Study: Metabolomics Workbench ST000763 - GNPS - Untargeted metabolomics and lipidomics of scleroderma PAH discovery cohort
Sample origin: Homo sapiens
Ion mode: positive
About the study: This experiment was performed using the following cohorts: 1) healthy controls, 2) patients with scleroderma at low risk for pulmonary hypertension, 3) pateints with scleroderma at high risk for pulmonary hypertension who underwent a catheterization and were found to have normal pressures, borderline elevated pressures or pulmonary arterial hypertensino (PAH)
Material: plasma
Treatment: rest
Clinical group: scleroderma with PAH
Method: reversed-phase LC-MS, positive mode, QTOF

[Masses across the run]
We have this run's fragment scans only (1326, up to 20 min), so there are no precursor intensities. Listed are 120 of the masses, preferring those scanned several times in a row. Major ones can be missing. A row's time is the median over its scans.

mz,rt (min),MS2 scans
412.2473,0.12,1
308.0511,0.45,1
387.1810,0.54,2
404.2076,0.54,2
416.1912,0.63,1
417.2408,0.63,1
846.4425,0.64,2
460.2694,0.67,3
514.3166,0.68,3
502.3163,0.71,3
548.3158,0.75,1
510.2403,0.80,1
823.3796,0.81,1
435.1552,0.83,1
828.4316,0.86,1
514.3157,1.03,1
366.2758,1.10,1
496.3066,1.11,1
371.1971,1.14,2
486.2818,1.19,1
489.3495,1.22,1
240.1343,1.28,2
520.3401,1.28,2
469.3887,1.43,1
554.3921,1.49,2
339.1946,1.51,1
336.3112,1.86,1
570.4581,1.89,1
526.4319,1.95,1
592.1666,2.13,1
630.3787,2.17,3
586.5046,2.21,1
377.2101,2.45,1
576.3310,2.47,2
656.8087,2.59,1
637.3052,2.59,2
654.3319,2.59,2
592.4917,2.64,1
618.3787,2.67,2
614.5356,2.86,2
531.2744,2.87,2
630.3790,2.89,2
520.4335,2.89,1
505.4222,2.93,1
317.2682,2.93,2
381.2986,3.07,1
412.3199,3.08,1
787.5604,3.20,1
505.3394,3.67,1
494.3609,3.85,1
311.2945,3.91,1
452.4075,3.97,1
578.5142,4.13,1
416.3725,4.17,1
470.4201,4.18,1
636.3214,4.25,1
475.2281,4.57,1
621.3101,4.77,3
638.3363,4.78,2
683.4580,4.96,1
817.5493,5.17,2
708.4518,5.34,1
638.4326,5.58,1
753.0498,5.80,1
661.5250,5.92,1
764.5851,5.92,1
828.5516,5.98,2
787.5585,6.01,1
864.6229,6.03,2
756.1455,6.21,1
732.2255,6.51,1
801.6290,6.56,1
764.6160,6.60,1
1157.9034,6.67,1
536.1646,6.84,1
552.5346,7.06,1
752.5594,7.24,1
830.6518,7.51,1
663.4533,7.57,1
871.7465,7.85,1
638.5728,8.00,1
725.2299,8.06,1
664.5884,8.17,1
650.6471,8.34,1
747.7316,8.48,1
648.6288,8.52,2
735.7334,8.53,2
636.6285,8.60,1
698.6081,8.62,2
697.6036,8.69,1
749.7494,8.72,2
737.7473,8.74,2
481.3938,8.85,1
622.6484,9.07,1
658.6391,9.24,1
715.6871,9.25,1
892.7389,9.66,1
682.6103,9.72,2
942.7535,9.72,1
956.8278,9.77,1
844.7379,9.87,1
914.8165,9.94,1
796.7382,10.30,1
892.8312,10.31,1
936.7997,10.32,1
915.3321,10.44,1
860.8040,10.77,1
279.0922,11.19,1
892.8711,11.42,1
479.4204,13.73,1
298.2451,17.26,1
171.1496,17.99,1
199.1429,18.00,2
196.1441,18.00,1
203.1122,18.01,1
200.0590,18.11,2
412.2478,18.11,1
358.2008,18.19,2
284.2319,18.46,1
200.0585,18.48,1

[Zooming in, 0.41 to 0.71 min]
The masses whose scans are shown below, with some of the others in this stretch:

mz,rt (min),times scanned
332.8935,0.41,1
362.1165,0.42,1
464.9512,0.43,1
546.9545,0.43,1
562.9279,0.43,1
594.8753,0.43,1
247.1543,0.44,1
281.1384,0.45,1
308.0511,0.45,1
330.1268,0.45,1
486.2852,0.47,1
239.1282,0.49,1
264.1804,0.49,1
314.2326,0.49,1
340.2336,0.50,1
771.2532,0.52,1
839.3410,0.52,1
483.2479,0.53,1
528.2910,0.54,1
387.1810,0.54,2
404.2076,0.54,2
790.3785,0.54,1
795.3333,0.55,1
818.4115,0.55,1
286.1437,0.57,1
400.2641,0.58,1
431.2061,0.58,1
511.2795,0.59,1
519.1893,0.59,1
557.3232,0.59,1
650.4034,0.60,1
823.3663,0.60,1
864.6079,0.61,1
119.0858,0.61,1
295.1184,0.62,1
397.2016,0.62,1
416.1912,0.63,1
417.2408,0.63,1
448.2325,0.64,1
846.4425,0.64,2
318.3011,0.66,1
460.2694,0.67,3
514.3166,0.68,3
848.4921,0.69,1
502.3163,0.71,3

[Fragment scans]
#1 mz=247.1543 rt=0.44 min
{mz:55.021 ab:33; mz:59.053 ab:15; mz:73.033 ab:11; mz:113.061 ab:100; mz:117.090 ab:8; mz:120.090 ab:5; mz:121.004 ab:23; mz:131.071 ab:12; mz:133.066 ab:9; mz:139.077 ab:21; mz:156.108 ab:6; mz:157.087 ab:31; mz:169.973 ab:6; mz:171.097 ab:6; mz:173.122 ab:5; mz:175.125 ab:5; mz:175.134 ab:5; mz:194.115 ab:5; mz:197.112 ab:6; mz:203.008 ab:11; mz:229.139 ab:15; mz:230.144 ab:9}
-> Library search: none. Formula: undetermined. Small ions: 157.087 C8H13O3+, 131.071 C6H11O3+.

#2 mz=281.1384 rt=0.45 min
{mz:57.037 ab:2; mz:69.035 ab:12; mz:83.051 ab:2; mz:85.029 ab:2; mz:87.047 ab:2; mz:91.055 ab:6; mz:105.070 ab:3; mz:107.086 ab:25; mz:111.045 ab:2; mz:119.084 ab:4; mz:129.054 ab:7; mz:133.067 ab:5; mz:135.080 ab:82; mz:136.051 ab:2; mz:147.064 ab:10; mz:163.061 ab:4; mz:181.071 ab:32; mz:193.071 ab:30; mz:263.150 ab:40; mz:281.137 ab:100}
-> Best ion formula, uncertain: C15H21O5+.

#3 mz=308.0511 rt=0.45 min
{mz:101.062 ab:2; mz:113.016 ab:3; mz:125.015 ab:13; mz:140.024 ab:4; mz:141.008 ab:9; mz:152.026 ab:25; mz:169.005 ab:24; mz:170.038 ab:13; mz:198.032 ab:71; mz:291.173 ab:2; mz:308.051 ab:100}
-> Putatively Clopidogrel carboxylic acid (C15H14ClNO2S, [M+H]+): O=C(O)C(c1ccccc1Cl)N1CCc2sccc2C1. Class: Organic acids and derivatives > Carboxylic acids and derivatives.
Peaks: 308.051 = C15H15ClNO2S+ (precursor); 198.032 = C9H9ClNO2+; 170.038 = C8H9ClNO+; 169.005 = C8H6ClO2+ (piece *C(C(=O)O)c1ccccc1Cl); 152.026 = C8H7ClN+; 125.015 = C7H6Cl+ chlorobenzyl; 113.016 = C6H6Cl+ (piece *c1ccccc1Cl)

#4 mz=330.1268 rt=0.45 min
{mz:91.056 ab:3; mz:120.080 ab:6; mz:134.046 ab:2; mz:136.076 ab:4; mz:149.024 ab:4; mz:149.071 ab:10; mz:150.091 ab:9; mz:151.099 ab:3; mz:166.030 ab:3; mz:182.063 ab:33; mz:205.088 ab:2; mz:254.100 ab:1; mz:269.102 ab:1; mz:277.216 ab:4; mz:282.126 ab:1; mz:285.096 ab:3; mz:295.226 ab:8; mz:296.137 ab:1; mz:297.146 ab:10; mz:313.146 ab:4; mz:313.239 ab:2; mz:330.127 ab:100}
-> Formula C17H19N3O2S, ion [M+H]+. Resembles Ufiprazole (COc1ccc2[nH]c(SCc3ncc(C)c(OC)c3C)nc2c1) but not peak for peak; possibly an isomer. (Benzimidazoles).
Peaks: 330.127 = C17H20N3O2S+ (precursor); 297.146 = C17H19N3O2+•; 182.063 = C9H12NOS+; 150.091 = C9H12NO+; 149.071 = C8H9N2O+; 136.076 = C8H10NO+; 120.080 = C8H10N+

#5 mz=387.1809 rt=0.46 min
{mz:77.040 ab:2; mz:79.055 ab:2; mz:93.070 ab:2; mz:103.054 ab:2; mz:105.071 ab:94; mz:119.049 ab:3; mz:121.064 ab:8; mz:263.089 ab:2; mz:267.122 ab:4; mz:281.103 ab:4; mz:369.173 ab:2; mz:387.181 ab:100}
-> Ion formula C22H27O6+; adduct and structure open.
Peaks: 387.181 = C22H27O6+ (precursor); 121.064 = C8H9O+; 105.071 = C8H9+

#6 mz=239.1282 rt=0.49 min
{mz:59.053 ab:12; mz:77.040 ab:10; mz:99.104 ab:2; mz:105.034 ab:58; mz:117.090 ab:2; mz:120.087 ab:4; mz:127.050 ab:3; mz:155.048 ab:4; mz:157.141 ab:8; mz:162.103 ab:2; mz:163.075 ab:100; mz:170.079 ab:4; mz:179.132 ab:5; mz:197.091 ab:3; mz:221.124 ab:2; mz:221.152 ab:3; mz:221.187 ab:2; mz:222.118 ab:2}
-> Likely formula C13H18O4 ([M+H]+, ion C13H19O4+). Likely class: Benzene and substituted derivatives. This scan alone may not settle the call.
Peaks: 163.075 = C10H11O2+ (loss of C3H8O2); 105.034 = C7H5O+
Structure candidates for C13H18O4 [M+H]+, most likely first: 1-(2-hydroxypropoxy)propan-2-yl benzoate, CC(O)COCC(C)OC(=O)c1ccccc1: 0.16; 1-(1-hydroxypropan-2-yloxy)propan-2-yl benzoate, CC(CO)OCC(C)OC(=O)c1ccccc1: 0.05; 2-(2-hydroxypropoxy)propyl benzoate, CC(O)COC(C)COC(=O)c1ccccc1: 0.03; 3-(3-hydroxypropoxy)propyl benzoate, O=C(OCCCOCCCO)c1ccccc1: 0.03; none of these: 0.73

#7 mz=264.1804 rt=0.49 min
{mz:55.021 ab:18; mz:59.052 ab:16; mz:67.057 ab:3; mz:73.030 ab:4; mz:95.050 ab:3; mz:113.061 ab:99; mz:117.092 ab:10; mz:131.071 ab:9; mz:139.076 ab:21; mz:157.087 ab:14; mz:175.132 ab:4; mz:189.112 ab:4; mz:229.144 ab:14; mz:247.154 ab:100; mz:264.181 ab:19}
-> Likely formula C12H22O5 ([M+NH4]+, ion C12H26NO5+).

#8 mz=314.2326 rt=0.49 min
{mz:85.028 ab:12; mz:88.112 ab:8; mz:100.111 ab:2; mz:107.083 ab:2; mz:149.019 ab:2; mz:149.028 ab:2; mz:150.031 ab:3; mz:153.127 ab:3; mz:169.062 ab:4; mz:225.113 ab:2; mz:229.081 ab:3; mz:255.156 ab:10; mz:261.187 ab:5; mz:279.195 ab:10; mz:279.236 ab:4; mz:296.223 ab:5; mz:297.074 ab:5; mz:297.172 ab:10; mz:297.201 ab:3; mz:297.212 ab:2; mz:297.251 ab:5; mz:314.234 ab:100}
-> Ion formula C17H32NO4+; adduct and structure open.

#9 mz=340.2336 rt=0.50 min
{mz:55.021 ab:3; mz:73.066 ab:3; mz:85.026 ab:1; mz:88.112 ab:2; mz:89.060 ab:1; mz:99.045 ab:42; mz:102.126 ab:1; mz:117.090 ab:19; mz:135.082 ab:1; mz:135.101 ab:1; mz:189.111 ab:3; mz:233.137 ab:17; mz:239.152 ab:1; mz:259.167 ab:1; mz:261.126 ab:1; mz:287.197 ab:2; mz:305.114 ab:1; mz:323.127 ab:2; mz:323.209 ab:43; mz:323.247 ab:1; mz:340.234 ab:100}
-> Likely formula C15H30O7 ([M+NH4]+, ion C15H34NO7+). Likely class: Carboxylic acids and derivatives.
Peaks: 340.234 = C15H34NO7+ (precursor); 323.209 = C15H31O7+ (loss of NH3); 117.090 = C6H13O2+; 99.045 = C5H7O2+
Structure candidates for C15H30O7 [M+NH4]+, most likely first: CCOCCOCCOCCC(=O)OCCOCCOCC (in silico): 0.20; none of these: 0.80

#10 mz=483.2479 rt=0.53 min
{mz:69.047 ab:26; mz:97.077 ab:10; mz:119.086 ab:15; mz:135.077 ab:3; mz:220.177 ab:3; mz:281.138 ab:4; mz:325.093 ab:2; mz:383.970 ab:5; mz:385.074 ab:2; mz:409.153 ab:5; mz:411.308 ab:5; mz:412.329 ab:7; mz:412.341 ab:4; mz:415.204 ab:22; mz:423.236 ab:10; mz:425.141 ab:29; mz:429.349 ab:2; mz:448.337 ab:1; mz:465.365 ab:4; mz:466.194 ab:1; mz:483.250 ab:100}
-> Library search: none. Formula: undetermined. Small ions: 119.086 C9H11+, 97.077 C5H9N2+.

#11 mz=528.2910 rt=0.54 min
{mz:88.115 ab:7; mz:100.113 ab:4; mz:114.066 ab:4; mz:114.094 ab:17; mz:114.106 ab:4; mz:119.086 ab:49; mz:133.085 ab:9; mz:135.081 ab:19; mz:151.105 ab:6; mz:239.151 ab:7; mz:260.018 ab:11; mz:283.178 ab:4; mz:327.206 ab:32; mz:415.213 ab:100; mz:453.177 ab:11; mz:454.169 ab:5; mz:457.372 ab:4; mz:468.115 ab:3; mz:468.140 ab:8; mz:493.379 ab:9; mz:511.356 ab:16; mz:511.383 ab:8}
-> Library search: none. Formula: undetermined. Small ions: 135.081 C9H11O+, 119.086 C9H11+.

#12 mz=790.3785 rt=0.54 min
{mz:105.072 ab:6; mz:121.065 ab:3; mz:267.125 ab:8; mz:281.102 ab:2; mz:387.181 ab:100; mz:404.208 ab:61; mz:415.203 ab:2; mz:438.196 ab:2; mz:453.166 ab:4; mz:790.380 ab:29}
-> Best ion formula, uncertain: C44H56NO12+. This ion alone may not settle the call.
Peaks: 790.380 = C44H56NO12+ (precursor); 404.208 = C22H30NO6+; 387.181 = C22H27O6+

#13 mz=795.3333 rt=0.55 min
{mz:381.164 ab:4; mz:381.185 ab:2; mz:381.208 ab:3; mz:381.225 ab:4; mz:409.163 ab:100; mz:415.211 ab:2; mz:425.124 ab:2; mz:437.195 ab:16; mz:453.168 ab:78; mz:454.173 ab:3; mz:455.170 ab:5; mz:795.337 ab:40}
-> Ion formula C44H52NaO12+; adduct and structure open.

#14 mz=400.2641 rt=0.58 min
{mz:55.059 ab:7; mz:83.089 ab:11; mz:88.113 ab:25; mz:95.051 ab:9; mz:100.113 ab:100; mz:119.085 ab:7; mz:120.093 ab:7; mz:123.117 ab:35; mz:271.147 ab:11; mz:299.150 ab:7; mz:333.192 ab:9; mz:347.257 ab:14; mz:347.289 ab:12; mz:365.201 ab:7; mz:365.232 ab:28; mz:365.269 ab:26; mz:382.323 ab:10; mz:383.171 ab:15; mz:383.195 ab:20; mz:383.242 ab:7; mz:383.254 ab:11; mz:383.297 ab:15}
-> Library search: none. Formula: undetermined. Small ions: 123.117 C9H15+, 119.085 C9H11+, 100.113 C6H14N+, 88.113 C5H14N+.

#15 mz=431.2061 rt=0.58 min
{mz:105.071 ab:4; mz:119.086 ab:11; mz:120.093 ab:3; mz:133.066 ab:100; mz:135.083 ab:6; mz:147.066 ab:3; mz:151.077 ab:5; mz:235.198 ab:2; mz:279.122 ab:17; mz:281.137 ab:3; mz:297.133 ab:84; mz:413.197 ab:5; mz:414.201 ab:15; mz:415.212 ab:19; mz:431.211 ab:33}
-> Likely formula C24H30O7 ([M+H]+, ion C24H31O7+).
Peaks: 431.211 = C24H31O7+ (precursor); 413.197 = C24H29O6+ (loss of H2O); 297.133 = C15H21O6+; 279.122 = C15H19O5+; 133.066 = C9H9O+; 119.086 = C9H11+

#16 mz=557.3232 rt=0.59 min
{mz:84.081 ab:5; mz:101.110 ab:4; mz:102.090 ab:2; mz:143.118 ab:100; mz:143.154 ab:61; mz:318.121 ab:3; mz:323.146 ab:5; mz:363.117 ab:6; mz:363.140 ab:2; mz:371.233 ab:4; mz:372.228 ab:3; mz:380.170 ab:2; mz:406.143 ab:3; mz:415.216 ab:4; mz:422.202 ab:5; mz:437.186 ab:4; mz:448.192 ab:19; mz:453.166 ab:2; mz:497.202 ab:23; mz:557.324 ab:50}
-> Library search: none. Formula: undetermined. Small ions: 143.154 C8H19N2+, 143.118 C7H15N2O+.

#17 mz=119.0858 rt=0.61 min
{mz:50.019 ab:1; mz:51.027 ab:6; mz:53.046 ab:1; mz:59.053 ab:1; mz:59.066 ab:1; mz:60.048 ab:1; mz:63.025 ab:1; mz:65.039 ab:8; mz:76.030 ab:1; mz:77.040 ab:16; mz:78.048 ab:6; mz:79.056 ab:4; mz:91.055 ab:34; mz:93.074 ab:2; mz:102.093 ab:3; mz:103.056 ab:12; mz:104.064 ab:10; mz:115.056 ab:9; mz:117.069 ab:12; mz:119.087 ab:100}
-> Ion formula C9H11+; adduct and structure open. Possibly formed in the source.

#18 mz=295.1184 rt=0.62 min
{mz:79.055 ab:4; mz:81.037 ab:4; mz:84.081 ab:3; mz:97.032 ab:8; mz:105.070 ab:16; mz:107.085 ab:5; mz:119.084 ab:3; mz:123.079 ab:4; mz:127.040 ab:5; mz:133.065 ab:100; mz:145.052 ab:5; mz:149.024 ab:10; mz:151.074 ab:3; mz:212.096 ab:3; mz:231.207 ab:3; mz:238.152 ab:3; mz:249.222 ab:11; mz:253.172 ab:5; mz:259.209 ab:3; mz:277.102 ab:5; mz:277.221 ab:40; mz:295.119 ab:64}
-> Ion formula C15H19O6+; adduct and structure open. This scan alone may not settle the call.
Peaks: 295.119 = C15H19O6+ (precursor); 149.024 = C8H5O3+; 133.065 = C9H9O+; 107.085 = C8H11+; 105.070 = C8H9+

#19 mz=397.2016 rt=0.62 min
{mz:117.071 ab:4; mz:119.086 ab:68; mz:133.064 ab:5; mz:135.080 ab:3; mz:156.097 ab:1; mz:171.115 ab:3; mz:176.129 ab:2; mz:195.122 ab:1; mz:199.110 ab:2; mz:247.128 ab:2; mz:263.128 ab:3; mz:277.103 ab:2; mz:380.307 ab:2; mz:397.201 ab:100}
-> Ion formula C24H29O5+; adduct and structure open.
Peaks: 397.201 = C24H29O5+ (precursor); 263.128 = C15H19O4+; 133.064 = C9H9O+; 119.086 = C9H11+; 117.071 = C9H9+
Structure candidates for C24H30O6 [M+H-H2O]+, most likely first: Dimethyldibenzylidene sorbitol, Cc1ccc(C2OC3COC(c4ccc(C)c(C)c4)OC3C(C(O)CO)O2)cc1C: 0.21; Cc1ccc(C)c(C2OC3COC(c4cc(C)ccc4C)OC3C(C(O)CO)O2)c1: 0.07; none of these: 0.72

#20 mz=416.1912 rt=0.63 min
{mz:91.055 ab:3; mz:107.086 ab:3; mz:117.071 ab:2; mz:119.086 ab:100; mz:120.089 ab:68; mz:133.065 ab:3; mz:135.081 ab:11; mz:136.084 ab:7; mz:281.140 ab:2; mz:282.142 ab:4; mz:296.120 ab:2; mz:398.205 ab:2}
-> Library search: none. Formula: undetermined. Small ions: 135.081 C9H11O+, 119.086 C9H11+.

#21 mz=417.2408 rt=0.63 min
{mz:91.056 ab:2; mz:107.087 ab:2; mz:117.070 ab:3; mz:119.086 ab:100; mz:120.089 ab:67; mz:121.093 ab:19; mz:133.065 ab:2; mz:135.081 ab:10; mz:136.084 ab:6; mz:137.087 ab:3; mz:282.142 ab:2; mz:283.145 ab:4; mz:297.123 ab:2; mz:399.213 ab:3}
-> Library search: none. Formula: undetermined. Small ions: 135.081 C9H11O+, 119.086 C9H11+.

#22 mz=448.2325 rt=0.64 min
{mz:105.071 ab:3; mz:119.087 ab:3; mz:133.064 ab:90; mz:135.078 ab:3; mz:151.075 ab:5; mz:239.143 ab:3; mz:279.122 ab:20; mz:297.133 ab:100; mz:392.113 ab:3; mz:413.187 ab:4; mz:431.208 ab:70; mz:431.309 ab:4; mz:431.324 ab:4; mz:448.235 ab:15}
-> Appears at about the same time as scan 15, and together they fit one molecule, C24H30O7, as [M+H]+ there and [M+NH4]+ here. The ion is then C24H34NO7+.
Peaks: 448.235 = C24H34NO7+ (precursor); 431.208 = C24H31O7+ (loss of NH3); 297.133 = C15H21O6+; 279.122 = C15H19O5+; 151.075 = C9H11O2+; 133.064 = C9H9O+

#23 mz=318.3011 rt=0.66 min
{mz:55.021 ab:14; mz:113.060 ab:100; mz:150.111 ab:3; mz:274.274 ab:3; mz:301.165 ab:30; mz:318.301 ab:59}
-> Best ion formula, uncertain: C18H40NO3+. This scan alone may not settle the call.
Peaks: 318.301 = C18H40NO3+ (precursor); 113.060 = C6H9O2+

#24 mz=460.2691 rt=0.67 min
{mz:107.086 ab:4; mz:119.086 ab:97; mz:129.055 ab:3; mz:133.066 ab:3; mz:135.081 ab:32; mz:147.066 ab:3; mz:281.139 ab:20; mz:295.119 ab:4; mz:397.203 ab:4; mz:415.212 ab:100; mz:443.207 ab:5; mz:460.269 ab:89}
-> Best ion formula, uncertain: C26H38NO6+.
Peaks: 460.269 = C26H38NO6+ (precursor); 415.212 = C24H31O6+ (loss of C2H7N); 295.119 = C15H19O6+; 281.139 = C15H21O5+; 135.081 = C9H11O+; 119.086 = C9H11+; 107.086 = C8H11+

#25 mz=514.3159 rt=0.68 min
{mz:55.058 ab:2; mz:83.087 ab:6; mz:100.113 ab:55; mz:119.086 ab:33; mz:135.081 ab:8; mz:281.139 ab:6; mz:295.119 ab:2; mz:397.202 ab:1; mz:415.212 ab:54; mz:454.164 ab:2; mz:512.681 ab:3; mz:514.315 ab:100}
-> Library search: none. Formula: undetermined. Small ions: 135.081 C9H11O+, 119.086 C9H11+.

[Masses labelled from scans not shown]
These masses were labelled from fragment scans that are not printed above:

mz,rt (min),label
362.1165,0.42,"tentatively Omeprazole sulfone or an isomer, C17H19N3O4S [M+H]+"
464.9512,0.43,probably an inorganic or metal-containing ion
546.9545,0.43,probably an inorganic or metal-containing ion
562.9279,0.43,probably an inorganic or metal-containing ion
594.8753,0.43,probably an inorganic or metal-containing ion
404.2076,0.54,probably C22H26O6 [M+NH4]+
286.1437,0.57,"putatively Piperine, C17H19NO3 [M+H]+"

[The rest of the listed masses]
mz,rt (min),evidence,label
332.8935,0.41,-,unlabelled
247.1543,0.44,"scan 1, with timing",probably [M+H]+ of the molecule that gives 264.1804 (C12H22O5)
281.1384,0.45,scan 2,tentatively C15H21O5+
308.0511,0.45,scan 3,"putatively Clopidogrel carboxylic acid, C15H14ClNO2S [M+H]+"
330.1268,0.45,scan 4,"tentatively Ufiprazole or an isomer, C17H19N3O2S [M+H]+"
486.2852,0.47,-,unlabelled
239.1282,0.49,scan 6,probably C13H18O4 [M+H]+
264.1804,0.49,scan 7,probably C12H22O5 [M+NH4]+
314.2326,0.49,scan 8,probably C17H32NO4+
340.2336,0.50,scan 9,probably C15H30O7 [M+NH4]+
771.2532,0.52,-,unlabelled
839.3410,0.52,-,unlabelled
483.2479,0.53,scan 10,unlabelled
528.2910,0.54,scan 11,unlabelled
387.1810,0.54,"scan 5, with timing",probably [M+H]+ of the molecule that gives 404.2076 (C22H26O6)
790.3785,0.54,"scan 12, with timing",probably [2M+NH4]+ of the molecule that gives 404.2076 (C22H26O6)
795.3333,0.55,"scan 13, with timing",probably [2M+Na]+ of the molecule that gives 404.2076 (C22H26O6)
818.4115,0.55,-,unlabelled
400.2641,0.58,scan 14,unlabelled
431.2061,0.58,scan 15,probably C24H30O7 [M+H]+
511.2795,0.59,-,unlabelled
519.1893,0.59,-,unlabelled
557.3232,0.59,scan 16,unlabelled
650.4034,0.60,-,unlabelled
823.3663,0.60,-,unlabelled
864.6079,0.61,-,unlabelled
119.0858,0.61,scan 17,probably C9H11+
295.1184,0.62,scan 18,probably C15H19O6+
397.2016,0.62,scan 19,C24H29O5+
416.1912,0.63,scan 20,unlabelled
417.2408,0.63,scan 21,unlabelled
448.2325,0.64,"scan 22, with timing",probably [M+NH4]+ of the molecule that gives 431.2061 (C24H30O7)
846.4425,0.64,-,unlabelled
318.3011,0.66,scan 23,tentatively C18H40NO3+
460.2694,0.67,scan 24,tentatively C26H38NO6+
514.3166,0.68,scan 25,unlabelled
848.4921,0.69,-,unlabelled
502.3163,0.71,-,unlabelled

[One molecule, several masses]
- At 0.49 min, 2 masses probably come from one molecule, C12H22O5: 264.1804 [M+NH4]+ and 247.1543 [M+H]+.
- At 0.54 min, 4 masses probably come from one molecule, C22H26O6: 404.2076 [M+NH4]+, 387.1810 [M+H]+, 795.3333 [2M+Na]+ and 790.3785 [2M+NH4]+.
- At 0.58 min, 2 masses probably come from one molecule, C24H30O7: 431.2061 [M+H]+ and 448.2325 [M+NH4]+.